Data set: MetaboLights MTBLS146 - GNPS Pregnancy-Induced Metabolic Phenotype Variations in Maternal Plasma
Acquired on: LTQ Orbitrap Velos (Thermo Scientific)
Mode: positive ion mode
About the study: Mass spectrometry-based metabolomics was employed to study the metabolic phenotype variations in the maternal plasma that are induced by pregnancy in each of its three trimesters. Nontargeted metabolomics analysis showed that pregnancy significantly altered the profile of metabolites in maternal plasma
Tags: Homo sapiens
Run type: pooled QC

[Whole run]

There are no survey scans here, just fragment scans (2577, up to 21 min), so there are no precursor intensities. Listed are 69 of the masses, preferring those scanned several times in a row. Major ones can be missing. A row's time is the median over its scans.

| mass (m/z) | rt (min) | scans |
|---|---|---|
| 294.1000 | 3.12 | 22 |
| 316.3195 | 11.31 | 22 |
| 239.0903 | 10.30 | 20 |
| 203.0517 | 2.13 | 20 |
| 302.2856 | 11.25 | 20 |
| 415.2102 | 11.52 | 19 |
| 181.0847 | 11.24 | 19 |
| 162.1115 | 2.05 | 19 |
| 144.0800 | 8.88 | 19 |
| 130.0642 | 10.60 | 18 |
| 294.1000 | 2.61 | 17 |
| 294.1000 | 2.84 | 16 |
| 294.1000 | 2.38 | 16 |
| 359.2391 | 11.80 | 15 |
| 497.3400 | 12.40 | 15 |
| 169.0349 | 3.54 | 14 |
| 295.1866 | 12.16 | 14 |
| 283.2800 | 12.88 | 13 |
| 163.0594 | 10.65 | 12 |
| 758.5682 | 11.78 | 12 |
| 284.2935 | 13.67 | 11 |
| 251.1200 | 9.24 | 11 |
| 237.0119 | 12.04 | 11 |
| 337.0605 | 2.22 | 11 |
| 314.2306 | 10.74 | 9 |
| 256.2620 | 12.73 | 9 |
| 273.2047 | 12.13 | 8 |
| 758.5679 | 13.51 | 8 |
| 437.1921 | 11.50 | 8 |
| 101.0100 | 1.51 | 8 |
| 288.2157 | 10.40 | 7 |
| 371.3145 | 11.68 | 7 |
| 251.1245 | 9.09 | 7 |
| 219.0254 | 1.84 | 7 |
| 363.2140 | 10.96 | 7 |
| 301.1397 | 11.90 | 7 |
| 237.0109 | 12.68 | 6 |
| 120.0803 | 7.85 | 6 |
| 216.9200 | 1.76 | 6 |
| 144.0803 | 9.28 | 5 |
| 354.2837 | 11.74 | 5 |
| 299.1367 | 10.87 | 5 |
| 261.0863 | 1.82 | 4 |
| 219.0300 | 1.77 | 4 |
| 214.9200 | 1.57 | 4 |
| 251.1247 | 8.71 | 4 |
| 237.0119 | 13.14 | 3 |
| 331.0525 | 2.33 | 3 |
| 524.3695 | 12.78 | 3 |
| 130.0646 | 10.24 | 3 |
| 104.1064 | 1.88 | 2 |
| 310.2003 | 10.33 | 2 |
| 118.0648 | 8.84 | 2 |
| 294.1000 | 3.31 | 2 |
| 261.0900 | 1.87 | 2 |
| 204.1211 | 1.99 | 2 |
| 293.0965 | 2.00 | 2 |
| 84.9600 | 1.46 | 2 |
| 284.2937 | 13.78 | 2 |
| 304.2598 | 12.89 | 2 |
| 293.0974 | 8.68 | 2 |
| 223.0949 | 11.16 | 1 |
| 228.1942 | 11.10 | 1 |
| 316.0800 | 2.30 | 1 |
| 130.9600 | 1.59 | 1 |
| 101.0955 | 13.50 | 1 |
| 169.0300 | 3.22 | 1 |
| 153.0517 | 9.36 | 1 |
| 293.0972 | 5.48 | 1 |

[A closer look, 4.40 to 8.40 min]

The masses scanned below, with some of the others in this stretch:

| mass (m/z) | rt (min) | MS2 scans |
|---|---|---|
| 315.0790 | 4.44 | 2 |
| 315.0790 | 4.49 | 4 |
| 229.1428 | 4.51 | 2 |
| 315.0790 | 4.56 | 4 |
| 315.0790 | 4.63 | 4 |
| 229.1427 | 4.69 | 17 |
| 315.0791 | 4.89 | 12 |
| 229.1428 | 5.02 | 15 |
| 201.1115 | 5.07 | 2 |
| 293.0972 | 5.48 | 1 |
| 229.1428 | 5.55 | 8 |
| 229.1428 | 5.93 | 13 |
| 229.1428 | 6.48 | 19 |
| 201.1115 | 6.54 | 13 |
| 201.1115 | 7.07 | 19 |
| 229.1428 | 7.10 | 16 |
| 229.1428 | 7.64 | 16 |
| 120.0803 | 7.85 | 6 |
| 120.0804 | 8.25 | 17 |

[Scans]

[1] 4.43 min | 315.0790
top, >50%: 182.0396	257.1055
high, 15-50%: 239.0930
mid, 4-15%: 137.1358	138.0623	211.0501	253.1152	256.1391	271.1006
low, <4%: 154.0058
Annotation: Tentative composition C10H16N2NaO8+. A better scan would help confirm this. Much of the strong signal is not assigned to this ion.

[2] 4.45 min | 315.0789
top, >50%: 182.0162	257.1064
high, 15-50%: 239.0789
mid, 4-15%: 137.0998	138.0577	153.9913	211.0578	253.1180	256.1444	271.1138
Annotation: Tentative composition C10H16N2NaO8+. A better scan would help confirm this. Much of the strong signal is not assigned to this ion.

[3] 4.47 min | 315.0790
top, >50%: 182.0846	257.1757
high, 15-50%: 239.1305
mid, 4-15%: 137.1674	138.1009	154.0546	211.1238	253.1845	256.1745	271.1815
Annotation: The ion is C10H16N2NaO8+. A better scan would help confirm this. Much of the strong signal is not assigned to this ion.

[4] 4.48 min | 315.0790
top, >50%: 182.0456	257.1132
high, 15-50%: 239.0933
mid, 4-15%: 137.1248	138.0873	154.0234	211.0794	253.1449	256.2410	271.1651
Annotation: Tentative composition C10H16N2NaO8+. A better scan would help confirm this. Much of the strong signal is not assigned to this ion.

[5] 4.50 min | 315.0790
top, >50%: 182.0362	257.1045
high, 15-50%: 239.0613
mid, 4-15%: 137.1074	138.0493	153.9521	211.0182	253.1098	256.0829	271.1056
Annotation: The ion is C10H16N2NaO8+. A better scan would help confirm this. Much of the strong signal is not assigned to this ion.

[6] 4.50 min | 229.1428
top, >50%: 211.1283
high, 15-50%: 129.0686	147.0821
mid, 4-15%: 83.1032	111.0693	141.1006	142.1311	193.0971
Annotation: Tentative composition C12H21O4+. A better scan would help confirm this.

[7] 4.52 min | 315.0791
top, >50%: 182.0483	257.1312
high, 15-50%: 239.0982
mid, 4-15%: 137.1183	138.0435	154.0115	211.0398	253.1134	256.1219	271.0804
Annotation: Tentative composition C10H16N2NaO8+. A better scan would help confirm this. Much of the strong signal is not assigned to this ion.

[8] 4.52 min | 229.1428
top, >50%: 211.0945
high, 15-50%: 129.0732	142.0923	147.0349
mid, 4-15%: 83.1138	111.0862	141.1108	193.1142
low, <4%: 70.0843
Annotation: The ion is C12H21O4+. A better scan would help confirm this. Much of the strong signal is not assigned to this ion.

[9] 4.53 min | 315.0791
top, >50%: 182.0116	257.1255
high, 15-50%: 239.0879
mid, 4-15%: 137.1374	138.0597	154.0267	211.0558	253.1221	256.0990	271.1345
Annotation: Tentative composition C10H16N2NaO8+. A better scan would help confirm this. Much of the strong signal is not assigned to this ion.

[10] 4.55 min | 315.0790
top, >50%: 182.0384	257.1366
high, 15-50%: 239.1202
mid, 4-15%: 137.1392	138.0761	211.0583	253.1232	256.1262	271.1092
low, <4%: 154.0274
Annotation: Tentative composition C10H16N2NaO8+. A better scan would help confirm this. Much of the strong signal is not assigned to this ion.

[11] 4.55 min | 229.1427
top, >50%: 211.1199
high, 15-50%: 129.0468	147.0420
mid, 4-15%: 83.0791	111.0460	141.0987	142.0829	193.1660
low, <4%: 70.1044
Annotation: Tentative composition C12H21O4+. A better scan would help confirm this. Much of the strong signal is not assigned to this ion.

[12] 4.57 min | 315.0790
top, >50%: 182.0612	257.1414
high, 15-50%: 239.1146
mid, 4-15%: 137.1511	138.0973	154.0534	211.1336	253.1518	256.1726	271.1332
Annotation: Tentative composition C10H16N2NaO8+. A better scan would help confirm this. Much of the strong signal is not assigned to this ion.

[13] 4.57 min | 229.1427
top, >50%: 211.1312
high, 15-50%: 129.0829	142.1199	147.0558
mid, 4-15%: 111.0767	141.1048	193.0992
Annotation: Ion C12H21O4+, likely [M+H]+ of C12H20O4; structure open.

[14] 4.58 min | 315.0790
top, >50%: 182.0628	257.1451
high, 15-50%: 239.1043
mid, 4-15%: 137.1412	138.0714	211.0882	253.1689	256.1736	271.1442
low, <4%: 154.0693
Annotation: Tentative composition C10H16N2NaO8+. A better scan would help confirm this. Much of the strong signal is not assigned to this ion.

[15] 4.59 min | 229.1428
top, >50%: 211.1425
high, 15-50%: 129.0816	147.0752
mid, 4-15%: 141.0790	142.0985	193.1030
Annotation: Tentative composition C12H21O4+. A better scan would help confirm this. Much of the strong signal is not assigned to this ion.

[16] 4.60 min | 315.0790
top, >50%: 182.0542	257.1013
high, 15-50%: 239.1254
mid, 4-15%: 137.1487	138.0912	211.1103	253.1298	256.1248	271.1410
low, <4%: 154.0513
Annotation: Tentative composition C10H16N2NaO8+. A better scan would help confirm this. Much of the strong signal is not assigned to this ion.

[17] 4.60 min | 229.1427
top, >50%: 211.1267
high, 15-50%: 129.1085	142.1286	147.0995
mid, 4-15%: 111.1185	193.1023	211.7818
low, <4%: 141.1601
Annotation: Tentative composition C12H21O4+. A better scan would help confirm this. Much of the strong signal is not assigned to this ion.

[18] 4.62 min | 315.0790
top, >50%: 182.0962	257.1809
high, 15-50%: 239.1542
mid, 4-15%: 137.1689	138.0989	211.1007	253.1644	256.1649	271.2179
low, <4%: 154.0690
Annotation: Tentative composition C10H16N2NaO8+. A better scan would help confirm this. Much of the strong signal is not assigned to this ion.

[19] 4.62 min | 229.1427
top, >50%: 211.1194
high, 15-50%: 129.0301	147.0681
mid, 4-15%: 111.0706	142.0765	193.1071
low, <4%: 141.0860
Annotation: Tentative composition C12H21O4+. A better scan would help confirm this. Much of the strong signal is not assigned to this ion.

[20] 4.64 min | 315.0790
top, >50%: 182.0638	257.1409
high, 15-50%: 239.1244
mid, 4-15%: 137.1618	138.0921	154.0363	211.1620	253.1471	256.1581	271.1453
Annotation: Tentative composition C10H16N2NaO8+. A better scan would help confirm this. Much of the strong signal is not assigned to this ion.

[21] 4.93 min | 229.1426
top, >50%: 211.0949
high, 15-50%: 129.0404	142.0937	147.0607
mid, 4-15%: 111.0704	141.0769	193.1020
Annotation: The ion is C12H21O4+. A better scan would help confirm this. Much of the strong signal is not assigned to this ion.

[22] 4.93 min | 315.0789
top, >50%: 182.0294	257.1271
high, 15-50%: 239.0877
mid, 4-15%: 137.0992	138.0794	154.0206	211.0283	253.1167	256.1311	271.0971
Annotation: Tentative composition C10H16N2NaO8+. A better scan would help confirm this. Much of the strong signal is not assigned to this ion.

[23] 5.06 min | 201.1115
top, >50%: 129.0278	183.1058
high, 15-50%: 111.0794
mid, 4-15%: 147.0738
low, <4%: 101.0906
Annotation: Tentative composition C10H17O4+. A better scan would help confirm this. Much of the strong signal is not assigned to this ion.

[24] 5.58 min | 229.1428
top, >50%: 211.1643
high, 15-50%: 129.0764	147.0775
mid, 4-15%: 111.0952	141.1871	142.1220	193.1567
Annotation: Tentative composition C12H21O4+. A better scan would help confirm this. Much of the strong signal is not assigned to this ion.

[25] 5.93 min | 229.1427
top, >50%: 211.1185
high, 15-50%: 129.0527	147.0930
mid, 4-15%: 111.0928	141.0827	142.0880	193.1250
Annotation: Tentative composition C12H21O4+. A better scan would help confirm this. Much of the strong signal is not assigned to this ion.

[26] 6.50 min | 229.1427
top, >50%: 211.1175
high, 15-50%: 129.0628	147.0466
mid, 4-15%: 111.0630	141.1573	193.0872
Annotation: Tentative composition C12H21O4+. A better scan would help confirm this. Much of the strong signal is not assigned to this ion.

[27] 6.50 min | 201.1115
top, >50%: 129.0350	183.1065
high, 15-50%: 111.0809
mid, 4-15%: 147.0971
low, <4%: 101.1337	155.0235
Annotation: Tentative composition C10H17O4+. A better scan would help confirm this. Much of the strong signal is not assigned to this ion.

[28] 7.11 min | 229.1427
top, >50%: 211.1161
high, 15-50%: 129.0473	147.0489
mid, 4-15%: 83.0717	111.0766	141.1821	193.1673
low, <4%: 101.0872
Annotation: Tentative composition C12H21O4+. A better scan would help confirm this. Much of the strong signal is not assigned to this ion.

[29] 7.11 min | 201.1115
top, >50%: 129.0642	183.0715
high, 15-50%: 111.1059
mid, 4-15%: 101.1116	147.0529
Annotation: Tentative composition C10H17O4+. A better scan would help confirm this. Much of the strong signal is not assigned to this ion.

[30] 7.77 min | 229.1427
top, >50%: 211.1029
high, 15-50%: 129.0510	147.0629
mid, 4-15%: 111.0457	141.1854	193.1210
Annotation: The ion is C12H21O4+. A better scan would help confirm this. Much of the strong signal is not assigned to this ion.

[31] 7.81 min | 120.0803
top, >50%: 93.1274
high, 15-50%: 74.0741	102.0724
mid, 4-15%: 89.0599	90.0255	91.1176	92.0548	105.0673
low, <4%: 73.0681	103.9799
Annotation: Tentative composition C8H10N+. A better scan would help confirm this. Much of the strong signal is not assigned to this ion.

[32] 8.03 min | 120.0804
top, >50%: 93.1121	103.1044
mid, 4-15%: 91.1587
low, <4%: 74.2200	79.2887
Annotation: Tentative composition C8H10N+. A better scan would help confirm this. Much of the strong signal is not assigned to this ion.

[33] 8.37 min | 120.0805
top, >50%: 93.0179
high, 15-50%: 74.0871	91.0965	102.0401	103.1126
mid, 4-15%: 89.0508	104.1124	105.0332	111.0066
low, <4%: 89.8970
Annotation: Tentative composition C8H10N+. A better scan would help confirm this. Much of the strong signal is not assigned to this ion.

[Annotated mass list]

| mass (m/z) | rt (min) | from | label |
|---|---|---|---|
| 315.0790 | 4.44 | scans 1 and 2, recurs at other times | tentatively C10H16N2NaO8+ (the spectrum may be mixed) (perhaps background, or a peak's tail) |
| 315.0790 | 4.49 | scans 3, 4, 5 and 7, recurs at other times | probably C10H16N2NaO8+ (the spectrum may be mixed) (perhaps background, or a peak's tail) |
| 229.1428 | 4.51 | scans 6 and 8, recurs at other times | tentatively C12H21O4+ (perhaps background, or a peak's tail) |
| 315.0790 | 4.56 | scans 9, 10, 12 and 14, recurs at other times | tentatively C10H16N2NaO8+ (the spectrum may be mixed) (perhaps background, or a peak's tail) |
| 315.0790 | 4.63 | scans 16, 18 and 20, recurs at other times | tentatively C10H16N2NaO8+ (the spectrum may be mixed) (perhaps background, or a peak's tail) |
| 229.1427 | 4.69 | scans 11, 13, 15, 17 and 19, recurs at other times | probably C12H20O4 [M+H]+ (perhaps background, or a peak's tail) |
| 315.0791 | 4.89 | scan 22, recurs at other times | tentatively C10H16N2NaO8+ (the spectrum may be mixed) (perhaps background, or a peak's tail) |
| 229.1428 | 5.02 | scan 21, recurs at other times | probably C12H21O4+ (the spectrum may be mixed) (perhaps background, or a peak's tail) |
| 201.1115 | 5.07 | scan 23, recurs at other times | tentatively C10H17O4+ (the spectrum may be mixed) (perhaps background, or a peak's tail) |
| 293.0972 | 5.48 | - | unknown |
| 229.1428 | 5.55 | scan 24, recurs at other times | tentatively C12H21O4+ (the spectrum may be mixed) (perhaps background, or a peak's tail) |
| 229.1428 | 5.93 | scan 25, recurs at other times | tentatively C12H21O4+ (the spectrum may be mixed) (perhaps background, or a peak's tail) |
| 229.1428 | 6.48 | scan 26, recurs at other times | tentatively C12H21O4+ (the spectrum may be mixed) (perhaps background, or a peak's tail) |
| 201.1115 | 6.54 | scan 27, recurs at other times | tentatively C10H17O4+ (the spectrum may be mixed) (perhaps background, or a peak's tail) |
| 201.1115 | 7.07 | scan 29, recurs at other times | tentatively C10H17O4+ (the spectrum may be mixed) (perhaps background, or a peak's tail) |
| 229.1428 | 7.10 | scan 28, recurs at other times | tentatively C12H21O4+ (the spectrum may be mixed) (perhaps background, or a peak's tail) |
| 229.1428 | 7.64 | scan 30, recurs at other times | probably C12H21O4+ (the spectrum may be mixed) (perhaps background, or a peak's tail) |
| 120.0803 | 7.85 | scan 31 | tentatively C8H10N+ (the spectrum may be mixed) |
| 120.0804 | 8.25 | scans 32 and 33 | tentatively C8H10N+ (the spectrum may be mixed) |